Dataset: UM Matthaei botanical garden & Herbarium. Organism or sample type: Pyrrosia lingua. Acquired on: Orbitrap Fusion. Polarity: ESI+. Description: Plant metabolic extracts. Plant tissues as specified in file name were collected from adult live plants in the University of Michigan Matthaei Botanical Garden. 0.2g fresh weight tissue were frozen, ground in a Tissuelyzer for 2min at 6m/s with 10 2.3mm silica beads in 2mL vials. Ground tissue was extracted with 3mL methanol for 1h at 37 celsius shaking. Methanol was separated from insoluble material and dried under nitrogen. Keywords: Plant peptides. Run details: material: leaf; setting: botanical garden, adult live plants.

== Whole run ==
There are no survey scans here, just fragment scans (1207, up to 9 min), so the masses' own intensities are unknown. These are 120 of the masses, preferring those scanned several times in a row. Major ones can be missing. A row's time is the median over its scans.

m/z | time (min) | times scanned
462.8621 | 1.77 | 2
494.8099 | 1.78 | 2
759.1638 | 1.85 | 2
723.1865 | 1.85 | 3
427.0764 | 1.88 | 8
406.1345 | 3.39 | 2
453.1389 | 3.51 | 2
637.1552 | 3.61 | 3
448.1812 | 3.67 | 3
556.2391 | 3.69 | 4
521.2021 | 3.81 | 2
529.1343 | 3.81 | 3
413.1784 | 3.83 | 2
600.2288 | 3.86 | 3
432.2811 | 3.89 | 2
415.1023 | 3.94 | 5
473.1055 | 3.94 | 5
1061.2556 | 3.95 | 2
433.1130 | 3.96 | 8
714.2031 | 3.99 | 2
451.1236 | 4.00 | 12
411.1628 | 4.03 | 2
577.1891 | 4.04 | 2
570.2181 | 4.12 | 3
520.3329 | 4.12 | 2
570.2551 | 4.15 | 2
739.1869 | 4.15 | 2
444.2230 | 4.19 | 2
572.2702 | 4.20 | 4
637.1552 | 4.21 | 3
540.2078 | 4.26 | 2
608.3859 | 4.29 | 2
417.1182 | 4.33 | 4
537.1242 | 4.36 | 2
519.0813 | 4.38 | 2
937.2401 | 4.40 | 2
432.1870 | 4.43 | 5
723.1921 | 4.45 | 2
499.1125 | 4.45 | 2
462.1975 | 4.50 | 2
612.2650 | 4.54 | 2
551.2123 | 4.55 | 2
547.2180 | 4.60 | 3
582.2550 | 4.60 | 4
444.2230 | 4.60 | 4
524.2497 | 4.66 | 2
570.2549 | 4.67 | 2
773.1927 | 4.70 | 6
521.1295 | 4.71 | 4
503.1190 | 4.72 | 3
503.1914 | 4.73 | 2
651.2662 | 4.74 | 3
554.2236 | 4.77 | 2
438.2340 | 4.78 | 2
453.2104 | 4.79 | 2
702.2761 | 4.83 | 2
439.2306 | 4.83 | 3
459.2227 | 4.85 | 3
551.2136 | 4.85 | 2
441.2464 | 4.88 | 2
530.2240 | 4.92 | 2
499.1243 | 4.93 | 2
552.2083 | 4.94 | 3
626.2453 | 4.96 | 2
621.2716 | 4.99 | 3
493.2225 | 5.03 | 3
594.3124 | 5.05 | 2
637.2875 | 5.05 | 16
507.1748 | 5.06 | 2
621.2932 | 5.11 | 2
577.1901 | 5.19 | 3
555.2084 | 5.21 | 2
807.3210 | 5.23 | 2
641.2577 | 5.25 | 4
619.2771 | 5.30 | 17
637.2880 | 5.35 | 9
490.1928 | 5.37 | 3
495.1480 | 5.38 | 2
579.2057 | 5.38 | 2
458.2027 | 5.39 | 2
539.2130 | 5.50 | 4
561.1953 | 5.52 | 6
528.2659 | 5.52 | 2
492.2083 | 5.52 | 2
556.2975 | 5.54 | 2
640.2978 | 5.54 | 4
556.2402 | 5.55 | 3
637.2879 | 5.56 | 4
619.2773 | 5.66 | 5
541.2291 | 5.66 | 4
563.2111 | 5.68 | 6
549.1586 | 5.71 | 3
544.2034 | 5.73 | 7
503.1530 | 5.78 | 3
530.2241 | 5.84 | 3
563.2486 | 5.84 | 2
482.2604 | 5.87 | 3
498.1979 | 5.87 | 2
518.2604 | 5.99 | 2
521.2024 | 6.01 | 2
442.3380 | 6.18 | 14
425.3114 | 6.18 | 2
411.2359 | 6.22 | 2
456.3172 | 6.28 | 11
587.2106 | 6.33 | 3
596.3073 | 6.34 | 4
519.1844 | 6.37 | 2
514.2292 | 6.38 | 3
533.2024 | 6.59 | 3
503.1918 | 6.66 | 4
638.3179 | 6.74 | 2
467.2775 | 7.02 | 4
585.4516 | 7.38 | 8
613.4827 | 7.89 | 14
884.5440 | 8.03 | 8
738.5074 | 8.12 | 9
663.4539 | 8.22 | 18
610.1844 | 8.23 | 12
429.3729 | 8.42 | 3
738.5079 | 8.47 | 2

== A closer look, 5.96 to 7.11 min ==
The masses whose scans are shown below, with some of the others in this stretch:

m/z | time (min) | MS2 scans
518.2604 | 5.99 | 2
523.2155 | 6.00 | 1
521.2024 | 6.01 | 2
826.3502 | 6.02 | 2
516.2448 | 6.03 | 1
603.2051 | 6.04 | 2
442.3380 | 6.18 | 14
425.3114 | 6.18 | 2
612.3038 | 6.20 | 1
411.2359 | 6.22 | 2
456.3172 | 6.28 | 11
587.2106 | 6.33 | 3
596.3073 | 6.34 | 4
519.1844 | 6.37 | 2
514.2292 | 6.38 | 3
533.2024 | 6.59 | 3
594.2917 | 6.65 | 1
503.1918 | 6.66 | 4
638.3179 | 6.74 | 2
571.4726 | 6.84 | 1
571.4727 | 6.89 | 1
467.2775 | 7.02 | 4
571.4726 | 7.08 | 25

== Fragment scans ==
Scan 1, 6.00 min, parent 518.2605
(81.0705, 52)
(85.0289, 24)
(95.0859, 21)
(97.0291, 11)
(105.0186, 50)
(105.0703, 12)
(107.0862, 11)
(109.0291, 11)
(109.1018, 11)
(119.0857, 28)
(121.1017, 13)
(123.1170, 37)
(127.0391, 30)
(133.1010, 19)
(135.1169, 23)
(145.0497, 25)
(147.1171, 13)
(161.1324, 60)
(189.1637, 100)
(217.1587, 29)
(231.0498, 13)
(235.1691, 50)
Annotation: Likely formula C24H36O11 ([M+NH4]+, ion C24H40NO11+). Confidence 0.99.
Assigned peaks: 81.0705: C6H9+ | 85.0289: C4H5O2+ | 95.0859: C7H11+ | 97.0291: C5H5O2+ | 105.0186: C3H5O4+ | 105.0703: C8H9+ | 107.0862: C8H11+ | 109.0291: C6H5O2+ | 109.1018: C8H13+ | 119.0857: C9H11+ | 121.1017: C9H13+ | 123.1170: C9H15+ | 127.0391: C6H7O3+ | 133.1010: C10H13+ | 135.1169: C10H15+ | 145.0497: C6H9O4+ | 147.1171: C11H15+ | 161.1324: C12H17+ | 189.1637: C14H21+ | 217.1587: C15H21O+ | 231.0498: C9H11O7+ | 235.1691: C15H23O2+

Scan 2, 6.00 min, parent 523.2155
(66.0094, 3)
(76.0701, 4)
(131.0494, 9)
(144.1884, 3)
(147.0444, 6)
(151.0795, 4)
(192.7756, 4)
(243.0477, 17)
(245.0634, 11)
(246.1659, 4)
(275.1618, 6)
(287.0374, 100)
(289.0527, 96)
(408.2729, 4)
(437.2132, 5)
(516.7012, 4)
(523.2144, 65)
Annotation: Appears at about the same time as scan 1, and together they fit one molecule, C24H36O11, as [M+NH4]+ there and [M+Na]+ here. The ion is then C24H36NaO11+.
Assigned peaks: 131.0494: C9H7O+ | 147.0444: C9H7O2+ | 243.0477: C8H12NaO7+ | 245.0634: C8H14NaO7+ | 275.1618: C15H24NaO3+ | 287.0374: C9H12NaO9+ | 289.0527: C9H14NaO9+ | 523.2144: C24H36NaO11+ precursor

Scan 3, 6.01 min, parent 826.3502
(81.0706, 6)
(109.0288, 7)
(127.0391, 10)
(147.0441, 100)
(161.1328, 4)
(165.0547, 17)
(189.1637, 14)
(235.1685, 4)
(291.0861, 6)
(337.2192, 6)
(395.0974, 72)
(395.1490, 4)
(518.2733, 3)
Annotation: By mass alone: 127.0391 C6H7O3+, 109.0288 C6H5O2+, 81.0706 C6H9+.

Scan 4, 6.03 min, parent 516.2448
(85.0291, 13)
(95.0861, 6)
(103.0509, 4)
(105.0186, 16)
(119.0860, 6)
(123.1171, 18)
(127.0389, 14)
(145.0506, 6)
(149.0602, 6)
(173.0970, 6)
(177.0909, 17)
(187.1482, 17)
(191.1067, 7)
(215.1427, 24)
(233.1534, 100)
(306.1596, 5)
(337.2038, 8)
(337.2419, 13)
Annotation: Likely formula C24H34O11 ([M+NH4]+, ion C24H38NO11+). Confidence 0.95.
Assigned peaks: 85.0291: C4H5O2+ | 95.0861: C7H11+ | 105.0186: C3H5O4+ | 119.0860: C9H11+ | 123.1171: C9H15+ | 127.0389: C6H7O3+ | 145.0506: C6H9O4+ | 149.0602: C9H9O2+ | 173.0970: C12H13O+ | 177.0909: C11H13O2+ | 187.1482: C14H19+ | 191.1067: C12H15O2+ | 215.1427: C15H19O+ | 233.1534: C15H21O2+

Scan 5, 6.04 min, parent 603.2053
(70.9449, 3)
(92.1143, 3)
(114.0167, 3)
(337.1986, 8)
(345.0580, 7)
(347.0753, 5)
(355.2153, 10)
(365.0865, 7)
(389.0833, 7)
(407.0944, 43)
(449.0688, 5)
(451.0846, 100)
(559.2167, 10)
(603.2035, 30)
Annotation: Likely formula C28H36O13 ([M+Na]+, ion C28H36NaO13+). Confidence 0.86.
Assigned peaks: 337.1986: C17H30NaO5+ | 345.0580: C15H14NaO8+ | 347.0753: C15H16NaO8+ | 407.0944: C17H20NaO10+ | 449.0688: C18H18NaO12+ | 451.0846: C18H20NaO12+ | 559.2167: C27H36NaO11+ loss of CO2 | 603.2035: C28H36NaO13+ precursor

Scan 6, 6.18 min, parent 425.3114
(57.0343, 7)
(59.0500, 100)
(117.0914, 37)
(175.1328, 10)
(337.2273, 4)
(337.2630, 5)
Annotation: [M+H]+ of C21H44O8: PPG (7), CC(O)COC(C)COC(C)COC(C)COC(C)COC(C)COC(C)CO. Confidence 0.96. Class: Organooxygen compounds.
Assigned peaks: 57.0343: C3H5O+ | 59.0500: C3H7O+ | 117.0914: C6H13O2+ | 175.1328: C9H19O3+
Possible structures for C21H44O8 [M+H]+ (probability): PPG (7), CC(O)COC(C)COC(C)COC(C)COC(C)COC(C)COC(C)CO: 0.96 | other: 0.04

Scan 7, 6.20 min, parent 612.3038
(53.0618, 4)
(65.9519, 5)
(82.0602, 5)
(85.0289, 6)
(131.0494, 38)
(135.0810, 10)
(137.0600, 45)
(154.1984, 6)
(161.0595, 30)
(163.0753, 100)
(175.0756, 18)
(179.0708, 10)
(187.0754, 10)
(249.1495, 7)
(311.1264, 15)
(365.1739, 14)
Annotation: Likely formula C30H42O12 ([M+NH4]+, ion C30H46NO12+). Confidence 0.97.
Assigned peaks: 85.0289: C4H5O2+ | 131.0494: C9H7O+ | 135.0810: C9H11O+ | 137.0600: C8H9O2+ | 161.0595: C10H9O2+ | 163.0753: C10H11O2+ | 175.0756: C11H11O2+ | 179.0708: C10H11O3+ | 187.0754: C12H11O2+ | 249.1495: C15H21O3+

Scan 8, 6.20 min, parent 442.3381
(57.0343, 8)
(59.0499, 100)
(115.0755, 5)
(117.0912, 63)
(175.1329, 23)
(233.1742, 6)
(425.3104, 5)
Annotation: Appears at about the same time as scan 6, and the two masses fit one molecule, C21H44O8, as [M+H]+ there and [M+NH4]+ here. [M+NH4]+ of C21H44O8, probably PPG (7), CC(O)COC(C)COC(C)COC(C)COC(C)COC(C)COC(C)CO. Confidence 0.86. Class: Organooxygen compounds.
Assigned peaks: 57.0343: C3H5O+ | 59.0499: C3H7O+ | 115.0755: C6H11O2+ | 117.0912: C6H13O2+ | 175.1329: C9H19O3+ | 233.1742: C12H25O4+ | 425.3104: C21H45O8+ loss of NH3
Possible structures for C21H44O8 [M+NH4]+ (probability): PPG (7), CC(O)COC(C)COC(C)COC(C)COC(C)COC(C)COC(C)CO: 0.86 | CC(O)COCC(C)OCC(C)OCC(C)OCC(C)OCC(C)OCC(C)O: 0.03 | other: 0.11

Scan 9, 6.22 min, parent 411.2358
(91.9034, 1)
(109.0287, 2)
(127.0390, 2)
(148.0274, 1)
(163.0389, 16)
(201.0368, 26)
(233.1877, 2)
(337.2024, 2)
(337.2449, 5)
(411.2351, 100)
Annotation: Tentative composition C20H36NaO7+. Confidence 0.53.
Assigned peaks: 109.0287: C6H5O2+ | 127.0390: C6H7O3+ | 163.0389: C9H7O3+ | 201.0368: C6H10NaO6+ | 233.1877: C14H26NaO+ | 337.2024: C19H29O5+ | 411.2351: C20H36NaO7+ precursor

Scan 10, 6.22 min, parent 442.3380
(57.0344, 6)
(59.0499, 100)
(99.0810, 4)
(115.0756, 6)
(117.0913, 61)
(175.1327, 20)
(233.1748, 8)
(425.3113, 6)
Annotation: Elutes with scan 6, and the two masses fit one molecule, C21H44O8, as [M+H]+ there and [M+NH4]+ here. [M+NH4]+ of C21H44O8, probably PPG (7), CC(O)COC(C)COC(C)COC(C)COC(C)COC(C)COC(C)CO. Confidence 0.86. Class: Organooxygen compounds.
Assigned peaks: 57.0344: C3H5O+ | 59.0499: C3H7O+ | 115.0756: C6H11O2+ | 117.0913: C6H13O2+ | 175.1327: C9H19O3+ | 233.1748: C12H25O4+ | 425.3113: C21H45O8+ loss of NH3
Possible structures for C21H44O8 [M+NH4]+ (probability): PPG (7), CC(O)COC(C)COC(C)COC(C)COC(C)COC(C)COC(C)CO: 0.86 | CC(O)COCC(C)OCC(C)OCC(C)OCC(C)OCC(C)OCC(C)O: 0.03 | other: 0.11

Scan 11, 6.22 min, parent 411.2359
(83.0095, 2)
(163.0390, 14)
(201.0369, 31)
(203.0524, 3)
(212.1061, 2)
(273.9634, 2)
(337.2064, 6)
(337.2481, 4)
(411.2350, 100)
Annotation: Tentative composition C20H36NaO7+. Confidence 0.72.
Assigned peaks: 163.0390: C9H7O3+ | 201.0369: C6H10NaO6+ | 203.0524: C6H12NaO6+ | 411.2350: C20H36NaO7+ precursor

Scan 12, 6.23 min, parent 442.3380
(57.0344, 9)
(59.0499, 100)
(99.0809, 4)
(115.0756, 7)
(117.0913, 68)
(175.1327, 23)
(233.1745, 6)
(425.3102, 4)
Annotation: Appears at about the same time as scan 6, and the two masses fit one molecule, C21H44O8, as [M+H]+ there and [M+NH4]+ here. [M+NH4]+ of C21H44O8, probably PPG (7), CC(O)COC(C)COC(C)COC(C)COC(C)COC(C)COC(C)CO. Confidence 0.86. Class: Organooxygen compounds.
Assigned peaks: 57.0344: C3H5O+ | 59.0499: C3H7O+ | 115.0756: C6H11O2+ | 117.0913: C6H13O2+ | 175.1327: C9H19O3+ | 233.1745: C12H25O4+ | 425.3102: C21H45O8+ loss of NH3
Possible structures for C21H44O8 [M+NH4]+ (probability): PPG (7), CC(O)COC(C)COC(C)COC(C)COC(C)COC(C)COC(C)CO: 0.86 | CC(O)COCC(C)OCC(C)OCC(C)OCC(C)OCC(C)OCC(C)O: 0.03 | other: 0.11

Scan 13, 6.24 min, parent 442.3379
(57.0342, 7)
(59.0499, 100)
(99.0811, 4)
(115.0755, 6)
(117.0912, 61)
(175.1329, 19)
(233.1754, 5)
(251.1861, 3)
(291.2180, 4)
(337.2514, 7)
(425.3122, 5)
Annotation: Elutes with scan 6, and together they fit one molecule, C21H44O8, as [M+H]+ there and [M+NH4]+ here. [M+NH4]+ of C21H44O8, probably PPG (7), CC(O)COC(C)COC(C)COC(C)COC(C)COC(C)COC(C)CO. Confidence 0.86.
Assigned peaks: 57.0342: C3H5O+ | 59.0499: C3H7O+ | 99.0811: C6H11O+ | 115.0755: C6H11O2+ | 117.0912: C6H13O2+ | 175.1329: C9H19O3+ | 233.1754: C12H25O4+ | 425.3122: C21H45O8+ loss of NH3
Possible structures for C21H44O8 [M+NH4]+ (probability): PPG (7), CC(O)COC(C)COC(C)COC(C)COC(C)COC(C)COC(C)CO: 0.86 | CC(O)COCC(C)OCC(C)OCC(C)OCC(C)OCC(C)OCC(C)O: 0.03 | other: 0.11

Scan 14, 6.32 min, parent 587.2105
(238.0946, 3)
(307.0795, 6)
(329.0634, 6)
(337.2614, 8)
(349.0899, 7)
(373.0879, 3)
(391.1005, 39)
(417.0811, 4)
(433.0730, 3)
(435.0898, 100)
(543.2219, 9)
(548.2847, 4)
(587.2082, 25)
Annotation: Likely formula C28H36O12 ([M+Na]+, ion C28H36NaO12+). Confidence 0.94.
Assigned peaks: 307.0795: C13H16NaO7+ | 329.0634: C15H14NaO7+ | 349.0899: C15H18NaO8+ | 391.1005: C17H20NaO9+ | 435.0898: C18H20NaO11+ | 543.2219: C27H36NaO10+ loss of CO2 | 587.2082: C28H36NaO12+ precursor

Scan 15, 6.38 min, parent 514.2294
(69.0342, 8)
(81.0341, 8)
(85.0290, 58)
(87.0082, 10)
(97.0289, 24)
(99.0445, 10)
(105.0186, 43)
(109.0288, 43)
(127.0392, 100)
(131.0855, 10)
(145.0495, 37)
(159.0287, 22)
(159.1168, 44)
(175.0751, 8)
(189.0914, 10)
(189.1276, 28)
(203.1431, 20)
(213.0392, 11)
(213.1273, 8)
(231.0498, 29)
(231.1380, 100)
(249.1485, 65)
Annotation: Likely formula C24H32O11 ([M+NH4]+, ion C24H36NO11+). Confidence 0.99.
Assigned peaks: 69.0342: C4H5O+ | 81.0341: C5H5O+ | 85.0290: C4H5O2+ | 87.0082: C3H3O3+ | 97.0289: C5H5O2+ | 99.0445: C5H7O2+ | 105.0186: C3H5O4+ | 109.0288: C6H5O2+ | 127.0392: C6H7O3+ | 131.0855: C10H11+ | 145.0495: C6H9O4+ | 159.0287: C6H7O5+ | 159.1168: C12H15+ | 175.0751: C11H11O2+ | 189.0914: C12H13O2+ | 189.1276: C13H17O+ | 203.1431: C14H19O+ | 213.0392: C9H9O6+ | 213.1273: C15H17O+ | 231.0498: C9H11O7+ | 231.1380: C15H19O2+ | 249.1485: C15H21O3+

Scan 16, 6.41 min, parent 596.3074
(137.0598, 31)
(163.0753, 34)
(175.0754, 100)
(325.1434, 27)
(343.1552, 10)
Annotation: Tentative composition C30H46NO11+. A better scan would help confirm this. Confidence 0.65.
Assigned peaks: 137.0598: C8H9O2+ | 163.0753: C10H11O2+ | 175.0754: C11H11O2+ | 325.1434: C20H21O4+ | 343.1552: C20H23O5+

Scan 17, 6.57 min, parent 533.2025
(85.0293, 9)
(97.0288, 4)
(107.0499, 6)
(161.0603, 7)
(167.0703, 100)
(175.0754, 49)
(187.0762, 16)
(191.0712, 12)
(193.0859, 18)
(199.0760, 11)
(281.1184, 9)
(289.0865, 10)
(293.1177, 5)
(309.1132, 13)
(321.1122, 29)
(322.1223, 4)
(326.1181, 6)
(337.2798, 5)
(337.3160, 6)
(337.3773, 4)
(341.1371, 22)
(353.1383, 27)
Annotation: Tentatively COc1cc(C2Oc3c(OC)cc(C=CCO)cc3C2COC2OC(CO)C(O)C(O)C2O)cc(OC)c1O or a related isomer (C27H34O12, [M+H-H2O]+). Confidence 0.52. Class: 2-arylbenzofuran flavonoids.
Assigned peaks: 85.0293: C4H5O2+ | 107.0499: C7H7O+ | 161.0603: C10H9O2+ | 167.0703: C9H11O3+ | 175.0754: C11H11O2+ | 187.0762: C12H11O2+ | 191.0712: C11H11O3+ | 193.0859: C11H13O3+ | 199.0760: C13H11O2+ | 281.1184: C18H17O3+ | 289.0865: C19H13O3+ | 293.1177: C19H17O3+ | 309.1132: C19H17O4+ | 321.1122: C20H17O4+ | 353.1383: C21H21O5+

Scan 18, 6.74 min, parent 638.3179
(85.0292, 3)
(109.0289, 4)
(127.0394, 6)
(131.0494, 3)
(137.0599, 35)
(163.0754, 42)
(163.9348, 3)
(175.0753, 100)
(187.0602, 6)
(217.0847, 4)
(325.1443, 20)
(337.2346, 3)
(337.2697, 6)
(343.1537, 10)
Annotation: Tentative composition C32H48NO12+. Confidence 0.73.
Assigned peaks: 109.0289: C6H5O2+ | 127.0394: C6H7O3+ | 137.0599: C8H9O2+ | 163.0754: C10H11O2+ | 175.0753: C11H11O2+ | 187.0602: C8H11O5+ | 325.1443: C20H21O4+ | 343.1537: C20H23O5+

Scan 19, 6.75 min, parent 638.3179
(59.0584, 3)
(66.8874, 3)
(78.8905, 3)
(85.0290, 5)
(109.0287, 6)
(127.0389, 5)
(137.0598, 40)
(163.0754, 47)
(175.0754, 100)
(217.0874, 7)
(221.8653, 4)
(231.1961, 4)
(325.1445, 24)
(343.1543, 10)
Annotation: Tentative composition C32H48NO12+. Confidence 0.73.
Assigned peaks: 85.0290: C4H5O2+ | 109.0287: C6H5O2+ | 127.0389: C6H7O3+ | 137.0598: C8H9O2+ | 163.0754: C10H11O2+ | 175.0754: C11H11O2+ | 231.1961: C13H27O3+ | 325.1445: C20H21O4+ | 343.1543: C20H23O5+

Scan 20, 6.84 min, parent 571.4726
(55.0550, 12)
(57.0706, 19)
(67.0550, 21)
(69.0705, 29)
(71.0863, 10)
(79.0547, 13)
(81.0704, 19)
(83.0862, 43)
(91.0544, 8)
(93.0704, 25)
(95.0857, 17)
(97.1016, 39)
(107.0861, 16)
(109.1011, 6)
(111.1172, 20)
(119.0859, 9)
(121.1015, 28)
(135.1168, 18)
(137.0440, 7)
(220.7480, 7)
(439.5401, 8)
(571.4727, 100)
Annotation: Tentative composition C37H63O4+.
Assigned peaks: 55.0550: C4H7+ | 57.0706: C4H9+ | 67.0550: C5H7+ | 69.0705: C5H9+ | 71.0863: C5H11+ | 79.0547: C6H7+ | 81.0704: C6H9+ | 83.0862: C6H11+ | 91.0544: C7H7+ | 93.0704: C7H9+ | 95.0857: C7H11+ | 97.1016: C7H13+ | 107.0861: C8H11+ | 109.1011: C8H13+ | 111.1172: C8H15+ | 119.0859: C9H11+ | 121.1015: C9H13+ | 135.1168: C10H15+ | 571.4727: C37H63O4+ precursor

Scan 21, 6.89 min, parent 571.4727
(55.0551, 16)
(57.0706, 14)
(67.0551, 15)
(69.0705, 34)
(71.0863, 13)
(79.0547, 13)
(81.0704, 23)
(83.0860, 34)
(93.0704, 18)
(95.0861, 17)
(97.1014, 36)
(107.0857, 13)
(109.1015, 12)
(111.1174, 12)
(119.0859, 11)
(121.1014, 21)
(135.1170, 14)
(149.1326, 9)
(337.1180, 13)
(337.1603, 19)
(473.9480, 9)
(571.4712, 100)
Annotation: Tentative composition C37H63O4+.
Assigned peaks: 55.0551: C4H7+ | 57.0706: C4H9+ | 67.0551: C5H7+ | 69.0705: C5H9+ | 71.0863: C5H11+ | 79.0547: C6H7+ | 81.0704: C6H9+ | 83.0860: C6H11+ | 93.0704: C7H9+ | 95.0861: C7H11+ | 97.1014: C7H13+ | 107.0857: C8H11+ | 109.1015: C8H13+ | 111.1174: C8H15+ | 119.0859: C9H11+ | 121.1014: C9H13+ | 135.1170: C10H15+ | 149.1326: C11H17+ | 571.4712: C37H63O4+ precursor

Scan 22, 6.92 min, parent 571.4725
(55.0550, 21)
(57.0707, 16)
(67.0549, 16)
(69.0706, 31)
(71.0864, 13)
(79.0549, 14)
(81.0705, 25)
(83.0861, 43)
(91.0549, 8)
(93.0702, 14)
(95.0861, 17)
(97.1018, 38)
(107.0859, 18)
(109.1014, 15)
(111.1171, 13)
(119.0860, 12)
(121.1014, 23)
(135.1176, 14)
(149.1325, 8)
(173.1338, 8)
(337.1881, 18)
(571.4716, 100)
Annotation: Tentative composition C37H63O4+.
Assigned peaks: 55.0550: C4H7+ | 57.0707: C4H9+ | 67.0549: C5H7+ | 69.0706: C5H9+ | 71.0864: C5H11+ | 79.0549: C6H7+ | 81.0705: C6H9+ | 83.0861: C6H11+ | 91.0549: C7H7+ | 93.0702: C7H9+ | 95.0861: C7H11+ | 97.1018: C7H13+ | 107.0859: C8H11+ | 109.1014: C8H13+ | 111.1171: C8H15+ | 119.0860: C9H11+ | 121.1014: C9H13+ | 135.1176: C10H15+ | 149.1325: C11H17+ | 173.1338: C13H17+ | 571.4716: C37H63O4+ precursor

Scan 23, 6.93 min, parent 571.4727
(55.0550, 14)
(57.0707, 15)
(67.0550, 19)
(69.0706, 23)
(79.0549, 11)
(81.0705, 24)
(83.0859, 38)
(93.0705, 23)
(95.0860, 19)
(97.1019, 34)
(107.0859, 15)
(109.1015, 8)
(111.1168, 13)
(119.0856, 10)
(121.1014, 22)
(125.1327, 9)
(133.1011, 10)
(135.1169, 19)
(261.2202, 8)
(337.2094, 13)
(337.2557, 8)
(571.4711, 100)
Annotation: Tentative composition C37H63O4+.
Assigned peaks: 55.0550: C4H7+ | 57.0707: C4H9+ | 67.0550: C5H7+ | 69.0706: C5H9+ | 79.0549: C6H7+ | 81.0705: C6H9+ | 83.0859: C6H11+ | 93.0705: C7H9+ | 95.0860: C7H11+ | 97.1019: C7H13+ | 107.0859: C8H11+ | 109.1015: C8H13+ | 111.1168: C8H15+ | 119.0856: C9H11+ | 121.1014: C9H13+ | 125.1327: C9H17+ | 133.1011: C10H13+ | 135.1169: C10H15+ | 571.4711: C37H63O4+ precursor

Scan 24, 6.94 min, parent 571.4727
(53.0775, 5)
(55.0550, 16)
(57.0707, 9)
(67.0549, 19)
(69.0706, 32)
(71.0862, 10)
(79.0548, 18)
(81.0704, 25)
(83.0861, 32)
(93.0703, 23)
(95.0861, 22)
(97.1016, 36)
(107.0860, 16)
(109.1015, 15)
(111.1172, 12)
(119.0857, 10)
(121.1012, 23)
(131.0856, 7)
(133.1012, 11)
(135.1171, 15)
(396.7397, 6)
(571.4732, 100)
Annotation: Tentative composition C37H63O4+.
Assigned peaks: 55.0550: C4H7+ | 57.0707: C4H9+ | 67.0549: C5H7+ | 69.0706: C5H9+ | 71.0862: C5H11+ | 79.0548: C6H7+ | 81.0704: C6H9+ | 83.0861: C6H11+ | 93.0703: C7H9+ | 95.0861: C7H11+ | 97.1016: C7H13+ | 107.0860: C8H11+ | 109.1015: C8H13+ | 111.1172: C8H15+ | 119.0857: C9H11+ | 121.1012: C9H13+ | 131.0856: C10H11+ | 133.1012: C10H13+ | 135.1171: C10H15+ | 571.4732: C37H63O4+ precursor

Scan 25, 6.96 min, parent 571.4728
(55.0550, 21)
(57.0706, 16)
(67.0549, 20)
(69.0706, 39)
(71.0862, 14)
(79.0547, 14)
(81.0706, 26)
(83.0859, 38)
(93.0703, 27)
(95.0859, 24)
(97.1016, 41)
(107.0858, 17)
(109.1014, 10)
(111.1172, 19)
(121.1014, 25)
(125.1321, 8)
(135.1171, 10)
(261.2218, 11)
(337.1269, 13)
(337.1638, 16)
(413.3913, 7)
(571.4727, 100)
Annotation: Tentative composition C37H63O4+.
Assigned peaks: 55.0550: C4H7+ | 57.0706: C4H9+ | 67.0549: C5H7+ | 69.0706: C5H9+ | 71.0862: C5H11+ | 79.0547: C6H7+ | 81.0706: C6H9+ | 83.0859: C6H11+ | 93.0703: C7H9+ | 95.0859: C7H11+ | 97.1016: C7H13+ | 107.0858: C8H11+ | 109.1014: C8H13+ | 111.1172: C8H15+ | 121.1014: C9H13+ | 125.1321: C9H17+ | 135.1171: C10H15+ | 261.2218: C18H29O+ | 571.4727: C37H63O4+ precursor

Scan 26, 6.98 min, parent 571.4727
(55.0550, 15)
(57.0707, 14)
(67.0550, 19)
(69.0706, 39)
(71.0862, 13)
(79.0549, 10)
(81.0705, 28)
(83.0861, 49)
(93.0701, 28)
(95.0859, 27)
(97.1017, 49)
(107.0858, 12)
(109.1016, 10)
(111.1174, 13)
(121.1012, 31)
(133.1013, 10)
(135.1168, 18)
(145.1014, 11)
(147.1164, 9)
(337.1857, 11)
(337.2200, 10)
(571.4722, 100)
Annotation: Tentative composition C37H63O4+.
Assigned peaks: 55.0550: C4H7+ | 57.0707: C4H9+ | 67.0550: C5H7+ | 69.0706: C5H9+ | 71.0862: C5H11+ | 79.0549: C6H7+ | 81.0705: C6H9+ | 83.0861: C6H11+ | 93.0701: C7H9+ | 95.0859: C7H11+ | 97.1017: C7H13+ | 107.0858: C8H11+ | 109.1016: C8H13+ | 111.1174: C8H15+ | 121.1012: C9H13+ | 133.1013: C10H13+ | 135.1168: C10H15+ | 145.1014: C11H13+ | 147.1164: C11H15+ | 571.4722: C37H63O4+ precursor

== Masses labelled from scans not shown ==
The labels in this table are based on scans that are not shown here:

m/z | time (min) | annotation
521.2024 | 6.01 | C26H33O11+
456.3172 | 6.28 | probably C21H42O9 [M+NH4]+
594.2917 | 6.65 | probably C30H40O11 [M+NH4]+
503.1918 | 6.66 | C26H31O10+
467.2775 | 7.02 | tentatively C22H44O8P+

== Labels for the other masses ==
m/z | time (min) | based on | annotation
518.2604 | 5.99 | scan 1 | probably C24H36O11 [M+NH4]+
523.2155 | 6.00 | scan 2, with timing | probably [M+Na]+ of the molecule that gives 518.2604 (C24H36O11)
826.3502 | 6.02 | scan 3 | unassigned
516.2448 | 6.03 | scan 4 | probably C24H34O11 [M+NH4]+
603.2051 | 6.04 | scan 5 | probably C28H36O13 [M+Na]+
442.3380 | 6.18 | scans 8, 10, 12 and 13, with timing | probably [M+NH4]+ of the molecule that gives 425.3114 (PPG (7)), usually a lab contaminant
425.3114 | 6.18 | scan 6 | PPG (7), C21H44O8 [M+H]+, usually a lab contaminant
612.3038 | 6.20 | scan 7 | probably C30H42O12 [M+NH4]+
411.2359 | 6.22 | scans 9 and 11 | tentatively C20H36NaO7+
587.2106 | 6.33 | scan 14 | probably C28H36O12 [M+Na]+
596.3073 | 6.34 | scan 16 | tentatively C30H46NO11+
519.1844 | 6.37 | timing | probably [M+Na]+ of the molecule that gives 514.2292 (C24H32O11)
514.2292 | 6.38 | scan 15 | probably C24H32O11 [M+NH4]+
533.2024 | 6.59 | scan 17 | tentatively COc1cc(C2Oc3c(OC)cc(C=CCO)cc3C2COC2OC(CO)C(O)C(O)C2O)cc(OC)c1O or an isomer, C27H34O12 [M+H-H2O]+
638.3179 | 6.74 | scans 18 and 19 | tentatively C32H48NO12+
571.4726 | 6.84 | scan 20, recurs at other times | tentatively C37H63O4+ (perhaps background, or a peak's tail)
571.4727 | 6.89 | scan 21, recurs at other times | tentatively C37H63O4+ (perhaps background, or a peak's tail)
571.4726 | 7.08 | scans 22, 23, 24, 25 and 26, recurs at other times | tentatively C37H63O4+ (perhaps background, or a peak's tail)

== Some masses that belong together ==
- At 5.99 min, 2 masses probably come from one molecule, C24H36O11: 518.2604 [M+NH4]+ and 523.2155 [M+Na]+.
- At 6.18 min, 2 masses probably come from one molecule, PPG (7) (C21H44O8), usually a lab contaminant: 425.3114 [M+H]+ and 442.3380 [M+NH4]+.
- At 6.38 min, 2 masses probably come from one molecule, C24H32O11: 514.2292 [M+NH4]+ and 519.1844 [M+Na]+.